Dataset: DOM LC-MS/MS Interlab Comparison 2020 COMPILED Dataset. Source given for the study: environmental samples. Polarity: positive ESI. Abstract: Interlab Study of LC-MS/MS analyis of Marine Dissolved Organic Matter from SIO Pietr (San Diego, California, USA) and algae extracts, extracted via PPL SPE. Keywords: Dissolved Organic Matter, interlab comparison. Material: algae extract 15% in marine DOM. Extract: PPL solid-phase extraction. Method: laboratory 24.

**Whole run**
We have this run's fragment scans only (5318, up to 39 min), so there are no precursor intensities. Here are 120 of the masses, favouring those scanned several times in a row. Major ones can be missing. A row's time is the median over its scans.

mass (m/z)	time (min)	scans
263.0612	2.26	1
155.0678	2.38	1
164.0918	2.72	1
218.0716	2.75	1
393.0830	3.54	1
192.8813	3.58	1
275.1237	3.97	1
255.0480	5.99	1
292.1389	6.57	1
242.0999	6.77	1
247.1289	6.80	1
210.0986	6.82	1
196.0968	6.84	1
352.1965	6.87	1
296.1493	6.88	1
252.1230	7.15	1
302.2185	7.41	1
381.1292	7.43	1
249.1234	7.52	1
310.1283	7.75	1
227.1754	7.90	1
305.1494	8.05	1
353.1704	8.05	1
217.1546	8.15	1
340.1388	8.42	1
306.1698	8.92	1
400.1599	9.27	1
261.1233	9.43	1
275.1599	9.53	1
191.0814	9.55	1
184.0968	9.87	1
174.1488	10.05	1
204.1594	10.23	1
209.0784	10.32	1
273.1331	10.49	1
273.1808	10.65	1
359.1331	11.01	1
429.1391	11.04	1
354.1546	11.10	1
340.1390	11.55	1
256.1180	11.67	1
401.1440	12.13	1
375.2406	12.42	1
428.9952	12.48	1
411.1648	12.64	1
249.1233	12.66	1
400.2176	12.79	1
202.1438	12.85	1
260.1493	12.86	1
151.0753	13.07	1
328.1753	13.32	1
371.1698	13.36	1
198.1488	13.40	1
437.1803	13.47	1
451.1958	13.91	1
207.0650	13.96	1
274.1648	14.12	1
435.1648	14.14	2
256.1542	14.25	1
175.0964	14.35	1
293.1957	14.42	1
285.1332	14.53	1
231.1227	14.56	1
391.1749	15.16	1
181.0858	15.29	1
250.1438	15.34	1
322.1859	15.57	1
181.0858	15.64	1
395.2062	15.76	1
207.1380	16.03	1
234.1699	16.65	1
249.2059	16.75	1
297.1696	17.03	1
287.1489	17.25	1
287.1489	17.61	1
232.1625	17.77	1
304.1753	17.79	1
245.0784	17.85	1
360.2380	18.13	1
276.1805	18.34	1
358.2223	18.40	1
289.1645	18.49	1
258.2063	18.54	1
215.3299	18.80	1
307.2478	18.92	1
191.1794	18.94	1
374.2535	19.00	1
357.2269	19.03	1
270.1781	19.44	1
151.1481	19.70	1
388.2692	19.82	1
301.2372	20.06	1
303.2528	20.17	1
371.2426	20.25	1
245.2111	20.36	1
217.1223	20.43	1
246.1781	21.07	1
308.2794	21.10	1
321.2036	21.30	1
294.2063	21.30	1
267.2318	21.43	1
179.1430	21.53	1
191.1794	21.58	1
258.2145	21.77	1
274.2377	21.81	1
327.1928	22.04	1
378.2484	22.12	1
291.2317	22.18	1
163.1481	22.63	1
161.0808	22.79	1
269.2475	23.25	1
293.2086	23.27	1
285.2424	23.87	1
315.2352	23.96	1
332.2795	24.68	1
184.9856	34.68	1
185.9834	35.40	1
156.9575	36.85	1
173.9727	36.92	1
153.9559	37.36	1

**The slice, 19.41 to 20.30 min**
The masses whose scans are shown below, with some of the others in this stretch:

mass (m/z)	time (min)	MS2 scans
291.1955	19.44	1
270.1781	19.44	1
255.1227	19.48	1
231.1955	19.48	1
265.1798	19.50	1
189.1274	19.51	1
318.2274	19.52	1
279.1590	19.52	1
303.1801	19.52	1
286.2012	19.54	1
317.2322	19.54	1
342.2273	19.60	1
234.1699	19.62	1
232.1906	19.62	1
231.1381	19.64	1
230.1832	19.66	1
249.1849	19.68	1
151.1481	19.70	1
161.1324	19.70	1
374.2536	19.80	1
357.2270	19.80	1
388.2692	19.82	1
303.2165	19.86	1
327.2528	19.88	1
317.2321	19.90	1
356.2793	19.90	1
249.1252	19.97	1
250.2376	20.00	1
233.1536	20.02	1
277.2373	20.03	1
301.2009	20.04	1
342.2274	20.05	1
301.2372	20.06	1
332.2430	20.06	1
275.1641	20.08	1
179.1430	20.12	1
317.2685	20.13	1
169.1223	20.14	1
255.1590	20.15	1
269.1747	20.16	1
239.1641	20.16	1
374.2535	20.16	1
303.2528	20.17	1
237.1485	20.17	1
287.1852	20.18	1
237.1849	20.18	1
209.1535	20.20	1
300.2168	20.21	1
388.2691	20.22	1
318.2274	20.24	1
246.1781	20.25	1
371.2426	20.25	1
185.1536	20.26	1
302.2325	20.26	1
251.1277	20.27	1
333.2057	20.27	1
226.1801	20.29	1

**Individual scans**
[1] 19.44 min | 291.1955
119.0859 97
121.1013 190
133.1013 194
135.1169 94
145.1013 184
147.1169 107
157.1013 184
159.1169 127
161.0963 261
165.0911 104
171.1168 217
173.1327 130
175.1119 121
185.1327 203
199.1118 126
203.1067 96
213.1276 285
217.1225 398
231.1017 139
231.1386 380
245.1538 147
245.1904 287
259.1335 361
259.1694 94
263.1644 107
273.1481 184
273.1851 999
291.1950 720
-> Ion formula C18H27O3+; adduct and structure open.
Annotated peaks:
m/z 291.1950 C18H27O3+ (precursor)
m/z 273.1851 C18H25O2+
m/z 263.1644 C16H23O3+
m/z 259.1694 C17H23O2+
m/z 245.1904 C17H25O+
m/z 245.1538 C16H21O2+
m/z 231.1386 C15H19O2+
m/z 217.1225 C14H17O2+
m/z 213.1276 C15H17O+
m/z 203.1067 C13H15O2+
m/z 185.1327 C14H17+
m/z 175.1119 C12H15O+
m/z 173.1327 C13H17+
m/z 171.1168 C13H15+
m/z 165.0911 C10H13O2+
m/z 161.0963 C11H13O+
m/z 159.1169 C12H15+
m/z 157.1013 C12H13+
m/z 147.1169 C11H15+
m/z 145.1013 C11H13+
m/z 135.1169 C10H15+
m/z 133.1013 C10H13+
m/z 121.1013 C9H13+
m/z 119.0859 C9H11+

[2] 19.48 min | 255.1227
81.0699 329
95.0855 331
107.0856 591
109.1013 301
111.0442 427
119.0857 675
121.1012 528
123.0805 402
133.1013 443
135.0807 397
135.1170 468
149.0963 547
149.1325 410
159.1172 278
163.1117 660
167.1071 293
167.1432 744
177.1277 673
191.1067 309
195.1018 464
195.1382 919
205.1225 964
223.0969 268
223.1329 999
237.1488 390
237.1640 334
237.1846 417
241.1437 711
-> Ion formula C13H19O5+; adduct and structure open. May be an in-source fragment.
Annotated peaks:
m/z 223.0969 C12H15O4+
m/z 195.1018 C11H15O3+
m/z 191.1067 C12H15O2+
m/z 177.1277 C12H17O+
m/z 167.1432 C11H19O+
m/z 167.1071 C10H15O2+
m/z 163.1117 C11H15O+
m/z 159.1172 C12H15+
m/z 149.1325 C11H17+
m/z 149.0963 C10H13O+
m/z 135.1170 C10H15+
m/z 135.0807 C9H11O+
m/z 133.1013 C10H13+
m/z 123.0805 C8H11O+
m/z 121.1012 C9H13+
m/z 119.0857 C9H11+
m/z 111.0442 C6H7O2+
m/z 109.1013 C8H13+
m/z 107.0856 C8H11+
m/z 95.0855 C7H11+
m/z 81.0699 C6H9+

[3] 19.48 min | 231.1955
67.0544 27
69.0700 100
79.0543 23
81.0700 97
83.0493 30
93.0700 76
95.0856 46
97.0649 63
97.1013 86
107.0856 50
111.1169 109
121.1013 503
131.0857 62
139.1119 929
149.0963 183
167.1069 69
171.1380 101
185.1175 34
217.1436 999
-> C13H27O3+; most likely C13H26O3 as [M+H]+. No structure assigned. Some main peaks are unassigned, so the spectrum may be mixed.

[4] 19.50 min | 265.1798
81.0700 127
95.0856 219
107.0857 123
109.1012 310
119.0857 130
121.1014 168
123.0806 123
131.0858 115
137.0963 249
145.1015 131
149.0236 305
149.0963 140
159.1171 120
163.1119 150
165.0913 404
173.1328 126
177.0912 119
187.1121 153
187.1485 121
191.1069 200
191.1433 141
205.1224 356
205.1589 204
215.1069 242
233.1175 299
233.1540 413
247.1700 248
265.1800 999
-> Ion formula C16H25O3+; adduct and structure open.
Annotated peaks:
m/z 265.1800 C16H25O3+ (precursor)
m/z 247.1700 C16H23O2+
m/z 233.1540 C15H21O2+
m/z 205.1589 C14H21O+
m/z 205.1224 C13H17O2+
m/z 191.1433 C13H19O+
m/z 191.1069 C12H15O2+
m/z 187.1485 C14H19+
m/z 187.1121 C13H15O+
m/z 177.0912 C11H13O2+
m/z 173.1328 C13H17+
m/z 165.0913 C10H13O2+
m/z 163.1119 C11H15O+
m/z 159.1171 C12H15+
m/z 149.0963 C10H13O+
m/z 145.1015 C11H13+
m/z 137.0963 C9H13O+
m/z 131.0858 C10H11+
m/z 123.0806 C8H11O+
m/z 121.1014 C9H13+
m/z 119.0857 C9H11+
m/z 109.1012 C8H13+
m/z 107.0857 C8H11+
m/z 95.0856 C7H11+
m/z 81.0700 C6H9+

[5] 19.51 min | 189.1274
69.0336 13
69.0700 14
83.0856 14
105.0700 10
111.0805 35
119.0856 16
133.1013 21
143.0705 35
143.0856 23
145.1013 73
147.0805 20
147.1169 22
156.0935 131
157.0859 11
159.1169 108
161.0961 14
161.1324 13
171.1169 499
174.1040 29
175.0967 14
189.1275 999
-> Ion formula C13H17O+; adduct and structure open.
Annotated peaks:
m/z 189.1275 C13H17O+ (precursor)
m/z 171.1169 C13H15+
m/z 159.1169 C12H15+
m/z 156.0935 C12H12+•
m/z 147.1169 C11H15+
m/z 145.1013 C11H13+
m/z 143.0856 C11H11+
m/z 133.1013 C10H13+
m/z 111.0805 C7H11O+

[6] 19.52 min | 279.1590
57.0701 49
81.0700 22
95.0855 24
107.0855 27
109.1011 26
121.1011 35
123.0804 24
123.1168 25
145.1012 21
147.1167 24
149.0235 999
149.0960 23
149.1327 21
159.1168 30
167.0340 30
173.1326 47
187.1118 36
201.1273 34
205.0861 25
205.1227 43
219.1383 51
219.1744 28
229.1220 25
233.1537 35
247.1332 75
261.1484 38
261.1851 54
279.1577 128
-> C16H23O4+; most likely C16H22O4 as [M+H]+. No structure assigned.
Annotated peaks:
m/z 279.1577 C16H23O4+ (precursor)
m/z 247.1332 C15H19O3+
m/z 219.1383 C14H19O2+
m/z 205.1227 C13H17O2+
m/z 173.1326 C13H17+
m/z 149.0235 C8H5O3+
m/z 57.0701 C4H9+

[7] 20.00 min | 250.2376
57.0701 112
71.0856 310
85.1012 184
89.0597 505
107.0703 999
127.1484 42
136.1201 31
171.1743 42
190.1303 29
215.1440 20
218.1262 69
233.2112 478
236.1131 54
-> C13H32NO3+; most likely C13H28O3 as [M+NH4]+. No structure assigned. Class: Organooxygen compounds.
Chance of each structure for C13H28O3 [M+NH4]+:
0.41 2-(2-nonoxyethoxy)ethanol, CCCCCCCCCOCCOCCO
0.09 2-[2-(7-methyloctoxy)ethoxy]ethanol, CC(C)CCCCCCOCCOCCO
0.04 2-[2-(6-methyloctoxy)ethoxy]ethanol, CCC(C)CCCCCOCCOCCO
0.46 something else
Annotated peaks:
m/z 233.2112 C13H29O3+
m/z 171.1743 C11H23O+
m/z 127.1484 C9H19+
m/z 107.0703 C4H11O3+
m/z 85.1012 C6H13+
m/z 71.0856 C5H11+
m/z 57.0701 C4H9+

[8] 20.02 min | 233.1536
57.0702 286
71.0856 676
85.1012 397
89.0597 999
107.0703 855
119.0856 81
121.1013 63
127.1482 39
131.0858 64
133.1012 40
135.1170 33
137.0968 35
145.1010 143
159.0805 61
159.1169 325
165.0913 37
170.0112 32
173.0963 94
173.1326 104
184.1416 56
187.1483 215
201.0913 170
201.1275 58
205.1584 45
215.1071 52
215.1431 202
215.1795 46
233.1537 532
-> Ion formula C15H21O2+; adduct and structure open.
Annotated peaks:
m/z 233.1537 C15H21O2+ (precursor)
m/z 215.1431 C15H19O+
m/z 205.1584 C14H21O+
m/z 201.1275 C14H17O+
m/z 187.1483 C14H19+
m/z 173.1326 C13H17+
m/z 173.0963 C12H13O+
m/z 159.1169 C12H15+
m/z 159.0805 C11H11O+
m/z 145.1010 C11H13+
m/z 133.1012 C10H13+
m/z 131.0858 C10H11+
m/z 121.1013 C9H13+
m/z 119.0856 C9H11+
m/z 85.1012 C6H13+
m/z 71.0856 C5H11+
m/z 57.0702 C4H9+

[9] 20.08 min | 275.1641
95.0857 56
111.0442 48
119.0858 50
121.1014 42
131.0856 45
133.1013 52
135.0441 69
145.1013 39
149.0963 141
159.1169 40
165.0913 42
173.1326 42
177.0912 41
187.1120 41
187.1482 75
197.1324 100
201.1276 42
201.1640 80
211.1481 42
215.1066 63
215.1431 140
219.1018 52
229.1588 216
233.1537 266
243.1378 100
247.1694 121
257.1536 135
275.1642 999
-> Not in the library, but it fragments like Terrecyclic Acid (C=C1C(=O)CC2C3CCC(C(=O)O)C12CC3(C)C) offset by +26.0157 = +C2H2. So [M+H]+ of C17H22O3. The formula is firmer than the structure.
Annotated peaks:
m/z 275.1642 C17H23O3+ (precursor)
m/z 257.1536 C17H21O2+
m/z 247.1694 C16H23O2+
m/z 233.1537 C15H21O2+
m/z 229.1588 C16H21O+
m/z 219.1018 C13H15O3+
m/z 215.1431 C15H19O+
m/z 211.1481 C16H19+
m/z 201.1640 C15H21+
m/z 201.1276 C14H17O+
m/z 197.1324 C15H17+
m/z 187.1482 C14H19+
m/z 187.1120 C13H15O+
m/z 177.0912 C11H13O2+
m/z 173.1326 C13H17+
m/z 165.0913 C10H13O2+
m/z 159.1169 C12H15+
m/z 149.0963 C10H13O+
m/z 145.1013 C11H13+
m/z 133.1013 C10H13+
m/z 131.0856 C10H11+
m/z 121.1014 C9H13+
m/z 119.0858 C9H11+
m/z 95.0857 C7H11+

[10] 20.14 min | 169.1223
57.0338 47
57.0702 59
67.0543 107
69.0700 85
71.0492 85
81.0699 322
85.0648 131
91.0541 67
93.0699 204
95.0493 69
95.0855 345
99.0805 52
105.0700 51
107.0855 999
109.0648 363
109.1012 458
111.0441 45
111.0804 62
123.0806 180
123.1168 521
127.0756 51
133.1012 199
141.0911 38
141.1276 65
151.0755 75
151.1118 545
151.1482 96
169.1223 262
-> Ion formula C10H17O2+; adduct and structure open.
Annotated peaks:
m/z 169.1223 C10H17O2+ (precursor)
m/z 151.1118 C10H15O+
m/z 141.1276 C9H17O+
m/z 133.1012 C10H13+
m/z 127.0756 C7H11O2+
m/z 123.1168 C9H15+
m/z 123.0806 C8H11O+
m/z 111.0804 C7H11O+
m/z 111.0441 C6H7O2+
m/z 109.1012 C8H13+
m/z 109.0648 C7H9O+
m/z 107.0855 C8H11+
m/z 105.0700 C8H9+
m/z 99.0805 C6H11O+
m/z 95.0855 C7H11+
m/z 95.0493 C6H7O+
m/z 93.0699 C7H9+
m/z 91.0541 C7H7+
m/z 85.0648 C5H9O+
m/z 81.0699 C6H9+
m/z 71.0492 C4H7O+
m/z 69.0700 C5H9+
m/z 67.0543 C5H7+
m/z 57.0702 C4H9+
m/z 57.0338 C3H5O+

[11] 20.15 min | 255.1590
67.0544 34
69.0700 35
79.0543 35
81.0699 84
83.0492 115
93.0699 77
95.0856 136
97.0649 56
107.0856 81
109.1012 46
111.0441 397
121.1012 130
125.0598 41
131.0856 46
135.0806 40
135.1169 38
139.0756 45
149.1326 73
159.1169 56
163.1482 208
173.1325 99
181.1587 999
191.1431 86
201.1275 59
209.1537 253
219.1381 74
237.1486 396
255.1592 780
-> Ion formula C14H23O4+; adduct and structure open.
Annotated peaks:
m/z 255.1592 C14H23O4+ (precursor)
m/z 237.1486 C14H21O3+
m/z 219.1381 C14H19O2+
m/z 209.1537 C13H21O2+
m/z 201.1275 C14H17O+
m/z 191.1431 C13H19O+
m/z 181.1587 C12H21O+
m/z 173.1325 C13H17+
m/z 163.1482 C12H19+
m/z 159.1169 C12H15+
m/z 149.1326 C11H17+
m/z 139.0756 C8H11O2+
m/z 135.0806 C9H11O+
m/z 131.0856 C10H11+
m/z 125.0598 C7H9O2+
m/z 121.1012 C9H13+
m/z 111.0441 C6H7O2+
m/z 109.1012 C8H13+
m/z 107.0856 C8H11+
m/z 97.0649 C6H9O+
m/z 95.0856 C7H11+
m/z 93.0699 C7H9+
m/z 83.0492 C5H7O+
m/z 81.0699 C6H9+

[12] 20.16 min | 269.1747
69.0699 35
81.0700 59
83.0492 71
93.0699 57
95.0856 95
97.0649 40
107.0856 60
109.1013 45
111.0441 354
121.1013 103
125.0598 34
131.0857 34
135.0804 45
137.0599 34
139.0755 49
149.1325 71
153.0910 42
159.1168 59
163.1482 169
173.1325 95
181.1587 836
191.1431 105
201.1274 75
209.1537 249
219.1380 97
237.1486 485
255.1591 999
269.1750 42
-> Ion formula C15H25O4+; adduct and structure open.
Annotated peaks:
m/z 269.1750 C15H25O4+ (precursor)
m/z 255.1591 C14H23O4+
m/z 237.1486 C14H21O3+
m/z 219.1380 C14H19O2+
m/z 209.1537 C13H21O2+
m/z 201.1274 C14H17O+
m/z 191.1431 C13H19O+
m/z 181.1587 C12H21O+
m/z 173.1325 C13H17+
m/z 163.1482 C12H19+
m/z 159.1168 C12H15+
m/z 153.0910 C9H13O2+
m/z 149.1325 C11H17+
m/z 139.0755 C8H11O2+
m/z 135.0804 C9H11O+
m/z 121.1013 C9H13+
m/z 111.0441 C6H7O2+
m/z 109.1013 C8H13+
m/z 107.0856 C8H11+
m/z 97.0649 C6H9O+
m/z 95.0856 C7H11+
m/z 93.0699 C7H9+
m/z 83.0492 C5H7O+
m/z 81.0700 C6H9+

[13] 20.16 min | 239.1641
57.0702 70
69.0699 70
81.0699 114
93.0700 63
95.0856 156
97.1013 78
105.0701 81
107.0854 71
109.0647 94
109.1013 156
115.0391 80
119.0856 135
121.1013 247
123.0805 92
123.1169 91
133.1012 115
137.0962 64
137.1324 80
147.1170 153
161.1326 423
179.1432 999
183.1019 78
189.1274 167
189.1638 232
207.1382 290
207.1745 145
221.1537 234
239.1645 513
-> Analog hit: Methyl jasmonate | CCC=CCC1C(=O)CCC1CC(=O)OC | [M+H]+ | delta +14.0157 | +CH2. Formula C14H22O3, [M+H]+. Treat the relationship as a lead only.
Annotated peaks:
m/z 239.1645 C14H23O3+ (precursor)
m/z 221.1537 C14H21O2+
m/z 207.1382 C13H19O2+
m/z 189.1274 C13H17O+
m/z 183.1019 C10H15O3+
m/z 179.1432 C12H19O+
m/z 161.1326 C12H17+
m/z 147.1170 C11H15+
m/z 137.1324 C10H17+
m/z 137.0962 C9H13O+
m/z 133.1012 C10H13+
m/z 123.1169 C9H15+
m/z 123.0805 C8H11O+
m/z 121.1013 C9H13+
m/z 119.0856 C9H11+
m/z 109.1013 C8H13+
m/z 109.0647 C7H9O+
m/z 107.0854 C8H11+
m/z 105.0701 C8H9+
m/z 97.1013 C7H13+
m/z 95.0856 C7H11+
m/z 93.0700 C7H9+
m/z 81.0699 C6H9+
m/z 69.0699 C5H9+
m/z 57.0702 C4H9+

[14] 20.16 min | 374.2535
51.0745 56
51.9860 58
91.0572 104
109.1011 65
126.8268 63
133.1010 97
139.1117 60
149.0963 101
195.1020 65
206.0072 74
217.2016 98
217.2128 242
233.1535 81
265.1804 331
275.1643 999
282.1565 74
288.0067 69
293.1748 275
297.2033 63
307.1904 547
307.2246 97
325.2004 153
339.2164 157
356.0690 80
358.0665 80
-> C19H36NO6+; most likely C19H32O6 as [M+NH4]+. No structure assigned.
Annotated peaks:
m/z 339.2164 C19H31O5+
m/z 325.2004 C18H29O5+
m/z 307.1904 C18H27O4+
m/z 293.1748 C17H25O4+
m/z 275.1643 C17H23O3+
m/z 265.1804 C16H25O3+
m/z 195.1020 C11H15O3+
m/z 149.0963 C10H13O+
m/z 139.1117 C9H15O+
m/z 133.1010 C10H13+
m/z 109.1011 C8H13+

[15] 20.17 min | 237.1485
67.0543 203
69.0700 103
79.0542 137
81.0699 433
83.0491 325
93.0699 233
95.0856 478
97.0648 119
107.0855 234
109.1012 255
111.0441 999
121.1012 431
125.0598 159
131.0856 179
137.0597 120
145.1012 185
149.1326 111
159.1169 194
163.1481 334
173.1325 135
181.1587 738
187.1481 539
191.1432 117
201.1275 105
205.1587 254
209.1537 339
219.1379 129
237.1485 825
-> Ion formula C14H21O3+; adduct and structure open.
Annotated peaks:
m/z 237.1485 C14H21O3+ (precursor)
m/z 219.1379 C14H19O2+
m/z 209.1537 C13H21O2+
m/z 201.1275 C14H17O+
m/z 191.1432 C13H19O+
m/z 181.1587 C12H21O+
m/z 173.1325 C13H17+
m/z 163.1481 C12H19+
m/z 159.1169 C12H15+
m/z 149.1326 C11H17+
m/z 145.1012 C11H13+
m/z 137.0597 C8H9O2+
m/z 131.0856 C10H11+
m/z 125.0598 C7H9O2+
m/z 121.1012 C9H13+
m/z 111.0441 C6H7O2+
m/z 109.1012 C8H13+
m/z 107.0855 C8H11+
m/z 97.0648 C6H9O+
m/z 95.0856 C7H11+
m/z 93.0699 C7H9+
m/z 83.0491 C5H7O+
m/z 81.0699 C6H9+
m/z 79.0542 C6H7+
m/z 69.0700 C5H9+
m/z 67.0543 C5H7+

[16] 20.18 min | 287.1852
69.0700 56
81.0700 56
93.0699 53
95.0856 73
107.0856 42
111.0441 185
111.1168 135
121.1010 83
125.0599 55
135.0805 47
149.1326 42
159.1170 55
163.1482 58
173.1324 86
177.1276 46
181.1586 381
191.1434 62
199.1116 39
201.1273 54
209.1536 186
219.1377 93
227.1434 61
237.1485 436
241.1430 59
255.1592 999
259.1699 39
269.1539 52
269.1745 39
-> C15H27O5+; most likely C15H26O5 as [M+H]+. No structure assigned.
Chance of each structure for C15H26O5 [M+H]+:
0.06 COC(=O)CCC(=O)CCCCCCCCCC(=O)O (in silico)
0.04 4-oxopentadecanedioic acid, O=C(O)CCCCCCCCCCC(=O)CCC(=O)O
0.90 something else
Annotated peaks:
m/z 255.1592 C14H23O4+
m/z 241.1430 C13H21O4+
m/z 237.1485 C14H21O3+
m/z 219.1377 C14H19O2+
m/z 209.1536 C13H21O2+
m/z 201.1273 C14H17O+
m/z 191.1434 C13H19O+
m/z 181.1586 C12H21O+
m/z 177.1276 C12H17O+
m/z 173.1324 C13H17+
m/z 163.1482 C12H19+
m/z 159.1170 C12H15+
m/z 149.1326 C11H17+
m/z 135.0805 C9H11O+
m/z 125.0599 C7H9O2+
m/z 121.1010 C9H13+
m/z 111.1168 C8H15+
m/z 111.0441 C6H7O2+
m/z 107.0856 C8H11+
m/z 95.0856 C7H11+
m/z 93.0699 C7H9+
m/z 81.0700 C6H9+
m/z 69.0700 C5H9+

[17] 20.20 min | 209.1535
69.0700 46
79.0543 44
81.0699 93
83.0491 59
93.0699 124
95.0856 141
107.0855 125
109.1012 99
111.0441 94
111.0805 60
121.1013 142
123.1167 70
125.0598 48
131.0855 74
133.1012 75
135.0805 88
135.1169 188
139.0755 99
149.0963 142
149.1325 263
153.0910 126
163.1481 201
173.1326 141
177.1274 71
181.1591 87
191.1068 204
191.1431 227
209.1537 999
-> Ion formula C13H21O2+; adduct and structure open.
Annotated peaks:
m/z 209.1537 C13H21O2+ (precursor)
m/z 191.1431 C13H19O+
m/z 181.1591 C12H21O+
m/z 177.1274 C12H17O+
m/z 173.1326 C13H17+
m/z 163.1481 C12H19+
m/z 153.0910 C9H13O2+
m/z 149.1325 C11H17+
m/z 149.0963 C10H13O+
m/z 139.0755 C8H11O2+
m/z 135.1169 C10H15+
m/z 135.0805 C9H11O+
m/z 133.1012 C10H13+
m/z 131.0855 C10H11+
m/z 125.0598 C7H9O2+
m/z 123.1167 C9H15+
m/z 121.1013 C9H13+
m/z 111.0805 C7H11O+
m/z 111.0441 C6H7O2+
m/z 109.1012 C8H13+
m/z 107.0855 C8H11+
m/z 95.0856 C7H11+
m/z 93.0699 C7H9+
m/z 83.0491 C5H7O+
m/z 81.0699 C6H9+
m/z 79.0543 C6H7+
m/z 69.0700 C5H9+

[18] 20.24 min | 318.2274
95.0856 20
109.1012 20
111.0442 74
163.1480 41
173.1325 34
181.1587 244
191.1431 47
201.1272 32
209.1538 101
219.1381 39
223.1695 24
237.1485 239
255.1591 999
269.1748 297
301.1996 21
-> Ion formula C16H32NO5+; adduct and structure open.
Annotated peaks:
m/z 269.1748 C15H25O4+
m/z 255.1591 C14H23O4+
m/z 237.1485 C14H21O3+
m/z 209.1538 C13H21O2+
m/z 191.1431 C13H19O+
m/z 181.1587 C12H21O+
m/z 163.1480 C12H19+
m/z 111.0442 C6H7O2+

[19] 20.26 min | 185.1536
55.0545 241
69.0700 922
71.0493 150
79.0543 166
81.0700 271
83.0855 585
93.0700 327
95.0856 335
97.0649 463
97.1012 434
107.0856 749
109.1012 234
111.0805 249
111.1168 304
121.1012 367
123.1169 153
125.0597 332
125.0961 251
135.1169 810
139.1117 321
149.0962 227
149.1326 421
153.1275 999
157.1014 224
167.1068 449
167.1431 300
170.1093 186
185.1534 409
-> C11H21O2+; most likely C11H20O2 as [M+H]+. No structure assigned.
Annotated peaks:
m/z 185.1534 C11H21O2+ (precursor)
m/z 167.1431 C11H19O+
m/z 153.1275 C10H17O+
m/z 149.1326 C11H17+
m/z 139.1117 C9H15O+
m/z 135.1169 C10H15+
m/z 125.0961 C8H13O+
m/z 123.1169 C9H15+
m/z 121.1012 C9H13+
m/z 111.1168 C8H15+
m/z 111.0805 C7H11O+
m/z 109.1012 C8H13+
m/z 107.0856 C8H11+
m/z 97.1012 C7H13+
m/z 97.0649 C6H9O+
m/z 95.0856 C7H11+
m/z 93.0700 C7H9+
m/z 83.0855 C6H11+
m/z 81.0700 C6H9+
m/z 79.0543 C6H7+
m/z 71.0493 C4H7O+
m/z 69.0700 C5H9+
m/z 55.0545 C4H7+

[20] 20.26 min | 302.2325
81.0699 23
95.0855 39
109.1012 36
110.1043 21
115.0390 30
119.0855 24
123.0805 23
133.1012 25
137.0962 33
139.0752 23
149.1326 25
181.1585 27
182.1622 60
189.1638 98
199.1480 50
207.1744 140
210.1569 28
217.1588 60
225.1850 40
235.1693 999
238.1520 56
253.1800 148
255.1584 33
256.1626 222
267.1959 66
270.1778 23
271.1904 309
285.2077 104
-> C16H32NO4+; most likely C16H28O4 as [M+NH4]+. No structure assigned.
Annotated peaks:
m/z 271.1904 C15H27O4+
m/z 267.1959 C16H27O3+
m/z 253.1800 C15H25O3+
m/z 235.1693 C15H23O2+
m/z 217.1588 C15H21O+
m/z 207.1744 C14H23O+
m/z 199.1480 C15H19+
m/z 189.1638 C14H21+

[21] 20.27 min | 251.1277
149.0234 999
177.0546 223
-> C14H19O4+; most likely C14H18O4 as [M+H]+. No structure assigned. Class: Benzene and substituted derivatives.
Chance of each structure for C14H18O4 [M+H]+:
0.15 2-O-butyl 1-O-ethyl benzene-1,2-dicarboxylate, CCCCOC(=O)c1ccccc1C(=O)OCC
0.85 something else
Annotated peaks:
m/z 177.0546 C10H9O3+
m/z 149.0234 C8H5O3+

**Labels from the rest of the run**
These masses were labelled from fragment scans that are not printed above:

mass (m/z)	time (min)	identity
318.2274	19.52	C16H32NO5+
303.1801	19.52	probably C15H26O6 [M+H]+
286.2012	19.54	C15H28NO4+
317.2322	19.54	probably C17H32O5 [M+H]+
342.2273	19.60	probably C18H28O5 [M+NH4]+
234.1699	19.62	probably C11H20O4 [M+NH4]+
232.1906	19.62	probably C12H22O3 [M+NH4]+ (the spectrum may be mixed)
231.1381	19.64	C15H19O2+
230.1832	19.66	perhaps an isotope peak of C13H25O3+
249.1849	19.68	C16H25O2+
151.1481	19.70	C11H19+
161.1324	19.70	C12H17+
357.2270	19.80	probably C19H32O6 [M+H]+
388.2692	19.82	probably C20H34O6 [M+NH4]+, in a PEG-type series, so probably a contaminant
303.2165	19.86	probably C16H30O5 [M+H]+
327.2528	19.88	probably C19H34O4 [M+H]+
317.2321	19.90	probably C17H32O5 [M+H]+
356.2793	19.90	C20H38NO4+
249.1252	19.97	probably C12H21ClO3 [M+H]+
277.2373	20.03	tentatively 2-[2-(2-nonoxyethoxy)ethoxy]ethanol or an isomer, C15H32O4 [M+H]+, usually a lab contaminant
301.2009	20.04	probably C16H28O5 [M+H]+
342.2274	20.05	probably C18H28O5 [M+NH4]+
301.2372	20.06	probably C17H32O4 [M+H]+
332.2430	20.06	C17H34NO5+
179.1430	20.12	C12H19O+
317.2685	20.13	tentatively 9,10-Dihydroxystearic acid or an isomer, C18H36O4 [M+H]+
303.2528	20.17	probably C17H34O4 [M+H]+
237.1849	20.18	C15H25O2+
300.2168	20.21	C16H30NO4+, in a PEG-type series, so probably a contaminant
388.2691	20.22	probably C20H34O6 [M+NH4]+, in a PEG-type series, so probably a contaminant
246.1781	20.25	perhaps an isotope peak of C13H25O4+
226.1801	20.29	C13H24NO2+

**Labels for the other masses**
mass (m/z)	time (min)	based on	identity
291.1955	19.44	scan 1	C18H27O3+
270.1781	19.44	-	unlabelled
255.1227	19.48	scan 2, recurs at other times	C13H19O5+ (perhaps background, or a peak's tail)
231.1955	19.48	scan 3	probably C13H26O3 [M+H]+ (the spectrum may be mixed)
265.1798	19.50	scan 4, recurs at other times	C16H25O3+ (perhaps background, or a peak's tail)
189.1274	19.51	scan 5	C13H17O+
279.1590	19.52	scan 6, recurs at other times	probably C16H22O4 [M+H]+ (perhaps background, or a peak's tail)
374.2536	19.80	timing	probably [M+NH4]+ of the molecule that gives 357.2270 (C19H32O6)
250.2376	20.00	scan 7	probably C13H28O3 [M+NH4]+
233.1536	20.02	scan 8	C15H21O2+
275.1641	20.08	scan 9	probably C17H22O3 [M+H]+
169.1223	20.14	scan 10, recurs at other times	C10H17O2+ (perhaps background, or a peak's tail)
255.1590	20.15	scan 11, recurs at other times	C14H23O4+ (perhaps background, or a peak's tail)
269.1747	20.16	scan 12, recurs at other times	C15H25O4+ (perhaps background, or a peak's tail)
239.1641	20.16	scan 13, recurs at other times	probably C14H22O3 [M+H]+ (perhaps background, or a peak's tail)
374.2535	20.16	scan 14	probably C19H32O6 [M+NH4]+
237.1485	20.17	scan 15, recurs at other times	C14H21O3+ (perhaps background, or a peak's tail)
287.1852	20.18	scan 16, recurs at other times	probably C15H26O5 [M+H]+ (perhaps background, or a peak's tail)
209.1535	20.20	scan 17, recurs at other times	C13H21O2+ (perhaps background, or a peak's tail)
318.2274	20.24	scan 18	C16H32NO5+
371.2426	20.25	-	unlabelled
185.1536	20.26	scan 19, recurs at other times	probably C11H20O2 [M+H]+ (perhaps background, or a peak's tail)
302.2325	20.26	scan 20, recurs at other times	probably C16H28O4 [M+NH4]+ (perhaps background, or a peak's tail)
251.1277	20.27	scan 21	probably C14H18O4 [M+H]+
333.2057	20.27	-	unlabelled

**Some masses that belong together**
- At 19.80 min, 2 masses probably come from one molecule, C19H32O6: 357.2270 [M+H]+ and 374.2536 [M+NH4]+.